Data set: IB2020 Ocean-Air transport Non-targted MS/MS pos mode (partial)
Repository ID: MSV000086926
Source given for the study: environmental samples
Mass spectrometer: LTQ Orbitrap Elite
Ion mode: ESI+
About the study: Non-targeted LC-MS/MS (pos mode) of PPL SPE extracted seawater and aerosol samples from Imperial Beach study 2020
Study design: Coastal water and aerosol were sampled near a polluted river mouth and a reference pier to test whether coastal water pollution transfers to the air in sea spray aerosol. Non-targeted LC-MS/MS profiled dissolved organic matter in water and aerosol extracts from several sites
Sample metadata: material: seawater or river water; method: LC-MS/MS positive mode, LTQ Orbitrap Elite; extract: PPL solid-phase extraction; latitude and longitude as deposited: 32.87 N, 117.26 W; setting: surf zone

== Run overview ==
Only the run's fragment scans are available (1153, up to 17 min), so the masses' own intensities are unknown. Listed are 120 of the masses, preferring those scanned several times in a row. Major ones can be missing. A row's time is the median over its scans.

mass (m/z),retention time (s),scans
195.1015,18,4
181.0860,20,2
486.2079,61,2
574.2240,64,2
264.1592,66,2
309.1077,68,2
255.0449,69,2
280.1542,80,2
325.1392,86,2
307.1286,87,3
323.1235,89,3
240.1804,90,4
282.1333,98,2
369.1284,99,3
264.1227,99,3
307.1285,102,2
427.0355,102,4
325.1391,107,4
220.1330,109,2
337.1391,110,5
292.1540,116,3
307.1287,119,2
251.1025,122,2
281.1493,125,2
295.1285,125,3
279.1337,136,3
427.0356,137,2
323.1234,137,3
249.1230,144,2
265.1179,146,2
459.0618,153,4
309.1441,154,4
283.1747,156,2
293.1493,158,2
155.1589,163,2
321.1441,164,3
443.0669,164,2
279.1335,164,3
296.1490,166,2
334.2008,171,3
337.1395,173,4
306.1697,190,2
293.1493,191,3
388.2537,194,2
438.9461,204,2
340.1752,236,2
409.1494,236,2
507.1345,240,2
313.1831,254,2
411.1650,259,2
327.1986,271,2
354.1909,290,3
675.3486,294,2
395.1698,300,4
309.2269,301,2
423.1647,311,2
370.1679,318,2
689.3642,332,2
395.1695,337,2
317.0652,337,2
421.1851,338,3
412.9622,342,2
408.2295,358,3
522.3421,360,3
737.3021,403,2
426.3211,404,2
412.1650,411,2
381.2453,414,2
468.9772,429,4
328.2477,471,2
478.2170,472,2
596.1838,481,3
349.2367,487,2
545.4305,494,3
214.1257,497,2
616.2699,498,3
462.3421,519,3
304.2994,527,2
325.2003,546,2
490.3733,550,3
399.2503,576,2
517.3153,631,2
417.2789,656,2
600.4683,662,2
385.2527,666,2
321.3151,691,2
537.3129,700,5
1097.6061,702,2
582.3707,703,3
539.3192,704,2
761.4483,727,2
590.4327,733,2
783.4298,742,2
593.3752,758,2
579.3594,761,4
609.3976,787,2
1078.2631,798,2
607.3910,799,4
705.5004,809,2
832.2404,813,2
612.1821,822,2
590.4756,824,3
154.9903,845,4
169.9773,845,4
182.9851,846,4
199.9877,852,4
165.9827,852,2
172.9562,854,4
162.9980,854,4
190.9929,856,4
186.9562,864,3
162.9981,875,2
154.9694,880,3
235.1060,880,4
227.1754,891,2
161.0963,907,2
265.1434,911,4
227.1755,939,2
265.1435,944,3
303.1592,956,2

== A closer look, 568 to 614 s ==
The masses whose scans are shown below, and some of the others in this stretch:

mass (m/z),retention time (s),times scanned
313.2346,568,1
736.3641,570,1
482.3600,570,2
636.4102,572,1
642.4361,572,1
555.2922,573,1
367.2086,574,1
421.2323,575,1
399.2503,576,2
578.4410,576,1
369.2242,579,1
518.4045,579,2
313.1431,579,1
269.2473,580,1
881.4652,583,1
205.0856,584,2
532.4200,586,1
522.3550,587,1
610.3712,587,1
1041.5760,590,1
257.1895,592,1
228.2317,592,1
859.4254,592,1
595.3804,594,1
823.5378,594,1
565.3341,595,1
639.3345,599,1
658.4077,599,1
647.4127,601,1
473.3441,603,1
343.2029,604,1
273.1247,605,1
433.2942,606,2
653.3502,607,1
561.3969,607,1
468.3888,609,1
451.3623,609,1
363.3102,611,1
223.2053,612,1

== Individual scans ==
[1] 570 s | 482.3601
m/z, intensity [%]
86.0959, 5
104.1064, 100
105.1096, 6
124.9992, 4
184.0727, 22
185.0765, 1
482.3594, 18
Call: Lipid LPC O-16:0 (C24H52NO6P, [M+H]+), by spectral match. Class: ether lysophosphatidylcholine.
Peak formulas, by exact mass:
- m/z 482.3594 precursor
- m/z 184.0727 C5H15NO4P+
- m/z 124.9992 C2H6O4P+
- m/z 104.1064 C5H14NO+
- m/z 86.0959 C5H12N+

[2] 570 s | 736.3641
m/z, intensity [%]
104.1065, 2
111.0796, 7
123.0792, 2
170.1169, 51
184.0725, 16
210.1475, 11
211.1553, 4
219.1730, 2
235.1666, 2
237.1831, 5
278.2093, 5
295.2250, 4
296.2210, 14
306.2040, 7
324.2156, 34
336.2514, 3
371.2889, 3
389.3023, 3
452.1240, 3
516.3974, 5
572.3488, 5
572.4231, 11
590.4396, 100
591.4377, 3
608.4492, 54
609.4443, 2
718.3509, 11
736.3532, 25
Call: Mass differences fit H2O to 718.3509. Fragments with one fitting formula: 170.1169 C9H16NO2+, 111.0796 C7H11O+.

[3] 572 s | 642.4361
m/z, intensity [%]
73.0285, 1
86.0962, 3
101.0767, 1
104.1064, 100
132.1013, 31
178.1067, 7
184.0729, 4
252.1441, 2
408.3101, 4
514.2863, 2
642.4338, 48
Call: Tentative composition C38H60NO7+.
Candidates for C38H59NO7 [M+H]+, with the chance of each:
- CCC=CCC=CCC=CCC=CCC=CCC=CCC=CCC=CCCC(=O)OCC(O)COC(OCC[N+](C)(C)C)C(=O)[O-] (in silico): 14%
- something else: 86%
Peak formulas, by exact mass:
- m/z 642.4338 precursor
- m/z 178.1067 C7H16NO4+
- m/z 132.1013 C6H14NO2+
- m/z 104.1064 C5H14NO+

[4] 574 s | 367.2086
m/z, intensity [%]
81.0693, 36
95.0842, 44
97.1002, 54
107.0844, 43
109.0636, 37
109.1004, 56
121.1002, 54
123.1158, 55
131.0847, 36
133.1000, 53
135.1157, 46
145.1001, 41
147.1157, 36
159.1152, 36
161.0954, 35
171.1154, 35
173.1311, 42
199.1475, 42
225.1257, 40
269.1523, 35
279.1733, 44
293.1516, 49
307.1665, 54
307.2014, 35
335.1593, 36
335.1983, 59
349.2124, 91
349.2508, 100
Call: Tentative composition C18H32NaO6+. This scan alone may not settle the call.
Peak formulas, by exact mass:
- m/z 225.1257 C16H17O+
- m/z 199.1475 C15H19+
- m/z 173.1311 C13H17+
- m/z 171.1154 C13H15+
- m/z 161.0954 C11H13O+
- m/z 159.1152 C12H15+
- m/z 147.1157 C11H15+
- m/z 145.1001 C11H13+
- m/z 135.1157 C10H15+
- m/z 133.1000 C10H13+
- m/z 131.0847 C10H11+
- m/z 123.1158 C9H15+
- m/z 121.1002 C9H13+
- m/z 109.1004 C8H13+
- m/z 109.0636 C7H9O+
- m/z 107.0844 C8H11+
- m/z 97.1002 C7H13+
- m/z 95.0842 C7H11+
- m/z 81.0693 C6H9+

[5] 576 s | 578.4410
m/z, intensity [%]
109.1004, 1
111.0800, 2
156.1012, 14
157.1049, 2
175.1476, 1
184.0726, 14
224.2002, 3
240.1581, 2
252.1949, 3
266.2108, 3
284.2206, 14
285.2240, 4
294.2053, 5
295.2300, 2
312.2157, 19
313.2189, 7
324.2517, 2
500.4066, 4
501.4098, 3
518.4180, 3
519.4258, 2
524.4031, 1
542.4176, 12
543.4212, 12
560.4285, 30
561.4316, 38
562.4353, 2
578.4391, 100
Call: Mass differences fit H2O to 560.4285, 2 H2O to 542.4176. Fragments with one fitting formula: 156.1012 C8H14NO2+, 111.0800 C7H11O+.

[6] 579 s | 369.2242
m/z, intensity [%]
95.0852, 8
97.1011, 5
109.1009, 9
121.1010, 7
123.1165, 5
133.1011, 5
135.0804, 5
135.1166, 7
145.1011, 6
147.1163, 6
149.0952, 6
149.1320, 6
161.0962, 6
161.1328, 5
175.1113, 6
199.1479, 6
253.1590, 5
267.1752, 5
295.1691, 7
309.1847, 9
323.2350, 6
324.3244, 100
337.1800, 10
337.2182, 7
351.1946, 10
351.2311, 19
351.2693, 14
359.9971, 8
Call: Tentative composition C18H34NaO6+. This spectrum alone may not be enough to confirm it.

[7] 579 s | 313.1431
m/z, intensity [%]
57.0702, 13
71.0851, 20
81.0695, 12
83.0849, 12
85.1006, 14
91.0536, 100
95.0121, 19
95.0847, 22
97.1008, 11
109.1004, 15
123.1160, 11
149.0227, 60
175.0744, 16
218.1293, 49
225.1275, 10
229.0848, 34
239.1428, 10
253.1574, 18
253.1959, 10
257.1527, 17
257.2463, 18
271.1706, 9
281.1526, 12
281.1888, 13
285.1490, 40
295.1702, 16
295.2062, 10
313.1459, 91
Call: The ion is C19H21O4+.
Peak formulas, by exact mass:
- m/z 313.1459 precursor
- m/z 257.1527 C17H21O2+ loss of C2O2
- m/z 239.1428 C17H19O+ loss of C2H2O3
- m/z 229.0848 C14H13O3+ loss of C5H8O
- m/z 225.1275 C16H17O+ loss of C3H4O3
- m/z 218.1293 C14H18O2+•
- m/z 175.0744 C11H11O2+ loss of C8H10O2
- m/z 149.0227 C8H5O3+ loss of C11H16O
- m/z 123.1160 C9H15+ loss of C10H6O4
- m/z 109.1004 C8H13+
- m/z 97.1008 C7H13+
- m/z 95.0847 C7H11+
- m/z 95.0121 C5H3O2+
- m/z 91.0536 C7H7+
- m/z 85.1006 C6H13+
- m/z 83.0849 C6H11+
- m/z 81.0695 C6H9+
- m/z 71.0851 C5H11+
- m/z 57.0702 C4H9+

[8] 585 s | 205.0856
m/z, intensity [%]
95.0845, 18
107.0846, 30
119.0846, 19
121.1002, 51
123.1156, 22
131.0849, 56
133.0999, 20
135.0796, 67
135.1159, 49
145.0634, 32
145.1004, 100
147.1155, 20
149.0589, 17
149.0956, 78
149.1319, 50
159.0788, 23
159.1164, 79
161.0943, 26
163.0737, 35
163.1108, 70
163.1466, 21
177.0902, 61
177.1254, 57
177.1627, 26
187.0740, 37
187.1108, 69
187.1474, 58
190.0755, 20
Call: The ion is C12H13O3+. Possibly formed in the source.
Peak formulas, by exact mass:
- m/z 187.0740 C12H11O2+ loss of H2O
- m/z 177.0902 C11H13O2+ loss of CO
- m/z 163.0737 C10H11O2+ loss of C2H2O
- m/z 159.0788 C11H11O+ loss of CH2O2
- m/z 149.0956 C10H13O+ loss of C2O2
- m/z 149.0589 C9H9O2+ loss of C3H4O
- m/z 145.0634 C10H9O+ loss of C2H4O2
- m/z 135.0796 C9H11O+ loss of C3H2O2
- m/z 133.0999 C10H13+ loss of C2O3
- m/z 131.0849 C10H11+ loss of C2H2O3
- m/z 121.1002 C9H13+ loss of C3O3
- m/z 119.0846 C9H11+ loss of C3H2O3
- m/z 107.0846 C8H11+ loss of C4H2O3

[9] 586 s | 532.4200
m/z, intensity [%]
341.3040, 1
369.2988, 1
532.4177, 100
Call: Tentative composition C29H58NO7+.
Peak formulas, by exact mass:
- m/z 532.4177 precursor
- m/z 369.2988 C22H41O4+ loss of C7H17NO3
- m/z 341.3040 C21H41O3+ loss of C8H17NO4

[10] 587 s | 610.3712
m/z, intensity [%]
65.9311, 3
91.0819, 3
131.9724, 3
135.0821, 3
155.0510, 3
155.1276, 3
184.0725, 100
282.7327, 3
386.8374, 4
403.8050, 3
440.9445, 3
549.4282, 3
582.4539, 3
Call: Tentatively the lipid PC 21:1;O2 (C29H56NO10P, [M+H]+).
Peak formulas, by exact mass:
- m/z 184.0725 C5H15NO4P+

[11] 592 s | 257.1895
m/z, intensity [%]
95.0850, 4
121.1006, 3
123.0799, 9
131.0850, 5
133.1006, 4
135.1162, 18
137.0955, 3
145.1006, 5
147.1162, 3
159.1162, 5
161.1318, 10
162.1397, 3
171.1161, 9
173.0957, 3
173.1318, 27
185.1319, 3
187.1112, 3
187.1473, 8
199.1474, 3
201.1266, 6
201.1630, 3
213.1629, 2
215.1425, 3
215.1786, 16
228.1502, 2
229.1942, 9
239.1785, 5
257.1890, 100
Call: The ion is C18H25O+.
Peak formulas, by exact mass:
- m/z 257.1890 precursor
- m/z 239.1785 C18H23+ loss of H2O
- m/z 229.1942 C17H25+ loss of CO
- m/z 215.1786 C16H23+ loss of C2H2O
- m/z 215.1425 C15H19O+ loss of C3H6
- m/z 213.1629 C16H21+ loss of C2H4O
- m/z 201.1630 C15H21+ loss of C3H4O
- m/z 201.1266 C14H17O+ loss of C4H8
- m/z 199.1474 C15H19+ loss of C3H6O
- m/z 187.1473 C14H19+ loss of C4H6O
- m/z 187.1112 C13H15O+ loss of C5H10
- m/z 185.1319 C14H17+ loss of C4H8O
- m/z 173.1318 C13H17+ loss of C5H8O
- m/z 173.0957 C12H13O+ loss of C6H12
- m/z 171.1161 C13H15+ loss of C5H10O
- m/z 162.1397 C12H18+•
- m/z 161.1318 C12H17+ loss of C6H8O
- m/z 159.1162 C12H15+ loss of C6H10O
- m/z 147.1162 C11H15+ loss of C7H10O
- m/z 145.1006 C11H13+ loss of C7H12O
- m/z 137.0955 C9H13O+ loss of C9H12
- m/z 135.1162 C10H15+ loss of C8H10O
- m/z 133.1006 C10H13+ loss of C8H12O
- m/z 131.0850 C10H11+ loss of C8H14O
- m/z 123.0799 C8H11O+ loss of C10H14
- m/z 121.1006 C9H13+ loss of C9H12O
- m/z 95.0850 C7H11+ loss of C11H14O

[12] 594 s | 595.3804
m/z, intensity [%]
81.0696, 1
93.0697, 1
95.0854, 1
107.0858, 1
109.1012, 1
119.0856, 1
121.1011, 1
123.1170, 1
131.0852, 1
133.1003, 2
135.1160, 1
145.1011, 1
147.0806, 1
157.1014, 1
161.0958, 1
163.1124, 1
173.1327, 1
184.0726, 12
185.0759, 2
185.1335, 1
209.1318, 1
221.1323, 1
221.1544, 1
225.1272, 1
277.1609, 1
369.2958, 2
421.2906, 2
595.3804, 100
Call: Fragments with one fitting formula: 145.1011 C11H13+, 135.1160 C10H15+, 133.1003 C10H13+, 131.0852 C10H11+, 121.1011 C9H13+, 119.0856 C9H11+, 109.1012 C8H13+, 95.0854 C7H11+, 93.0697 C7H9+, 81.0696 C6H9+.

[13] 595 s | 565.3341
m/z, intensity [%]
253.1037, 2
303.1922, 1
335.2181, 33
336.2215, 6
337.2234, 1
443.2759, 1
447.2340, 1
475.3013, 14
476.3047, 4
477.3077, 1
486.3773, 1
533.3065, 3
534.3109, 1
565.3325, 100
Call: Likely formula C29H50O9 ([M+Na]+, ion C29H50NaO9+).
Peak formulas, by exact mass:
- m/z 565.3325 precursor
- m/z 533.3065 C28H46NaO8+ loss of CH4O
- m/z 475.3013 C26H44NaO6+ loss of C3H6O3
- m/z 335.2181 C18H32NaO4+
- m/z 303.1922 C17H28NaO3+
- m/z 253.1037 C11H18NaO5+

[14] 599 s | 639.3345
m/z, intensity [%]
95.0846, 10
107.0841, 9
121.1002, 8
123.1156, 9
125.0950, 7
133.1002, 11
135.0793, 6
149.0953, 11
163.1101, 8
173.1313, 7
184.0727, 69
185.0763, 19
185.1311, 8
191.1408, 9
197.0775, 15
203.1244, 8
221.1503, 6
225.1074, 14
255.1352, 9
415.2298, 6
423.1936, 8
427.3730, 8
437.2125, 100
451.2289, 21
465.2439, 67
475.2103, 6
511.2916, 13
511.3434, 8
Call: Fragments with one fitting formula: 173.1313 C13H17+, 149.0953 C10H13O+, 133.1002 C10H13+, 121.1002 C9H13+, 95.0846 C7H11+.

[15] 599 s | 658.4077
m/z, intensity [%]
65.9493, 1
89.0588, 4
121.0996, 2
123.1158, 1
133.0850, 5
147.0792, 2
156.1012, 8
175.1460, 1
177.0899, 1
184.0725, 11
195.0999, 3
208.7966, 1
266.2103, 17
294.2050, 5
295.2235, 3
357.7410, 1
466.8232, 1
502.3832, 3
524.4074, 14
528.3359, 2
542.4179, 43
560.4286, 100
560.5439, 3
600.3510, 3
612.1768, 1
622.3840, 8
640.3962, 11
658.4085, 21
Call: Mass differences fit H2O to 640.3962, H3PO4 to 560.4286. Fragments with one fitting formula: 156.1012 C8H14NO2+, 133.0850 C6H13O3+.

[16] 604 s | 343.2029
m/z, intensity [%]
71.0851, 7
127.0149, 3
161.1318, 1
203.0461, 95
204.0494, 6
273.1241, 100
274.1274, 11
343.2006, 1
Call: Likely formula C18H31O4P ([M+H]+, ion C18H32O4P+). Class: Organic phosphoric acids and derivatives.
Candidates for C18H31O4P [M+H]+, with the chance of each:
- CCC(C)(C)c1ccc(OP(=O)(OC)OC)c(C(C)(C)CC)c1 (in silico): 20%
- something else: 80%
Peak formulas, by exact mass:
- m/z 343.2006 precursor
- m/z 273.1241 C13H22O4P+ loss of C5H10
- m/z 203.0461 C8H12O4P+ loss of C10H20
- m/z 71.0851 C5H11+

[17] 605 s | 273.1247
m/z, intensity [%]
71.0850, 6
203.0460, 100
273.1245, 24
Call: Tentative composition C15H22KO2+. This ion alone may not settle the call.
Peak formulas, by exact mass:
- m/z 273.1245 precursor
- m/z 203.0460 C10H12KO2+ loss of C5H10
- m/z 71.0850 C5H11+

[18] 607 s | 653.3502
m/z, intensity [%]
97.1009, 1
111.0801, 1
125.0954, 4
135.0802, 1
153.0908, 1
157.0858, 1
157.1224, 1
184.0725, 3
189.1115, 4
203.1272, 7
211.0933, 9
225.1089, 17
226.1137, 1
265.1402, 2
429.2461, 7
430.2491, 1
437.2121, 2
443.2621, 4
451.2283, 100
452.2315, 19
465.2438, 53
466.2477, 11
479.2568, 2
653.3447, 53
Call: Likely formula C32H54O12 ([M+Na]+, ion C32H54NaO12+).
Peak formulas, by exact mass:
- m/z 653.3447 precursor
- m/z 465.2438 C23H38NaO8+ loss of C9H16O4
- m/z 451.2283 C22H36NaO8+
- m/z 429.2461 C22H37O8+
- m/z 225.1089 C10H18NaO4+
- m/z 211.0933 C9H16NaO4+
- m/z 203.1272 C10H19O4+
- m/z 189.1115 C9H17O4+
- m/z 125.0954 C8H13O+

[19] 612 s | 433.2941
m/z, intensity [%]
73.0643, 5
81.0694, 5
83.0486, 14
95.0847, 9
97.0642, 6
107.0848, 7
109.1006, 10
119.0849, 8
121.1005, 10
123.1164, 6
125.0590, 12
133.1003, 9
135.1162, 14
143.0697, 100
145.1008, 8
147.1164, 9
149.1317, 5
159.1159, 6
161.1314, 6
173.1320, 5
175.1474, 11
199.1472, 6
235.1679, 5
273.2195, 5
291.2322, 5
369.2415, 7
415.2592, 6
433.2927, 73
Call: The ion is C26H41O5+.
Peak formulas, by exact mass:
- m/z 433.2927 precursor
- m/z 369.2415 C24H33O3+
- m/z 273.2195 C19H29O+ loss of C7H12O4
- m/z 235.1679 C15H23O2+ loss of C11H18O3
- m/z 199.1472 C15H19+
- m/z 175.1474 C13H19+
- m/z 173.1320 C13H17+
- m/z 161.1314 C12H17+
- m/z 159.1159 C12H15+
- m/z 149.1317 C11H17+
- m/z 147.1164 C11H15+
- m/z 145.1008 C11H13+
- m/z 143.0697 C7H11O3+
- m/z 135.1162 C10H15+
- m/z 133.1003 C10H13+
- m/z 125.0590 C7H9O2+
- m/z 123.1164 C9H15+
- m/z 121.1005 C9H13+
- m/z 119.0849 C9H11+
- m/z 109.1006 C8H13+
- m/z 107.0848 C8H11+
- m/z 97.0642 C6H9O+
- m/z 95.0847 C7H11+
- m/z 83.0486 C5H7O+
- m/z 81.0694 C6H9+
- m/z 73.0643 C4H9O+

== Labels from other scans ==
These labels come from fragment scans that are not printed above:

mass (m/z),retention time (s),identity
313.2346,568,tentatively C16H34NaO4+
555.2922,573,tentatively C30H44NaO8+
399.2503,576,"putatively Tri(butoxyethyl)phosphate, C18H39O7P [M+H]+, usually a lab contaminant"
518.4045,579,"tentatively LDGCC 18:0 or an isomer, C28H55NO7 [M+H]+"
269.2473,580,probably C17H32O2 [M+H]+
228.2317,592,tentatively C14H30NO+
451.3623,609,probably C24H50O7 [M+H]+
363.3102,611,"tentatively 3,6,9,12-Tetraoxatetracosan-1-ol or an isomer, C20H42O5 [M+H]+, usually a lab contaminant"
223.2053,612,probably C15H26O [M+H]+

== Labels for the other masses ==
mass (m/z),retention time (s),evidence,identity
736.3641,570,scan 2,unassigned
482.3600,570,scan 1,"putatively LPC O-16:0, C24H52NO6P [M+H]+"
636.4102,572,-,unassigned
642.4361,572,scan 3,tentatively C38H60NO7+
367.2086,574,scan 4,tentatively C18H32NaO6+
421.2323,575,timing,"probably [M+Na]+ of the molecule that gives 399.2503 (putatively Tri(butoxyethyl)phosphate), usually a lab contaminant"
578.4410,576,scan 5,unassigned
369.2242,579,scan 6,tentatively C18H34NaO6+
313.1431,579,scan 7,C19H21O4+
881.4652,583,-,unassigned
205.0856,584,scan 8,C12H13O3+
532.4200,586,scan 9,tentatively C29H58NO7+
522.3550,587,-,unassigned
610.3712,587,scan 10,"tentatively PC 21:1;O2, C29H56NO10P [M+H]+"
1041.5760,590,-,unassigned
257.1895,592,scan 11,C18H25O+
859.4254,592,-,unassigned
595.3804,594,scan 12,unassigned
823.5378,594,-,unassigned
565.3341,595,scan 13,probably C29H50O9 [M+Na]+
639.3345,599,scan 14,unassigned
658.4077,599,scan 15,unassigned
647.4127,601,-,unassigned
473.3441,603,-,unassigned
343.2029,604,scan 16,probably C18H31O4P [M+H]+
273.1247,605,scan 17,tentatively C15H22KO2+
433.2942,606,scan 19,C26H41O5+
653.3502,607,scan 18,probably C32H54O12 [M+Na]+
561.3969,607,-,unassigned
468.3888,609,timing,probably [M+NH4]+ of the molecule that gives 451.3623 (C24H50O7)

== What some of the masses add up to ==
- At 576 s, 2 masses probably come from one molecule, putatively Tri(butoxyethyl)phosphate (C18H39O7P), usually a lab contaminant: 399.2503 [M+H]+ and 421.2323 [M+Na]+.
- At 609 s, 2 masses probably come from one molecule, C24H50O7: 451.3623 [M+H]+ and 468.3888 [M+NH4]+.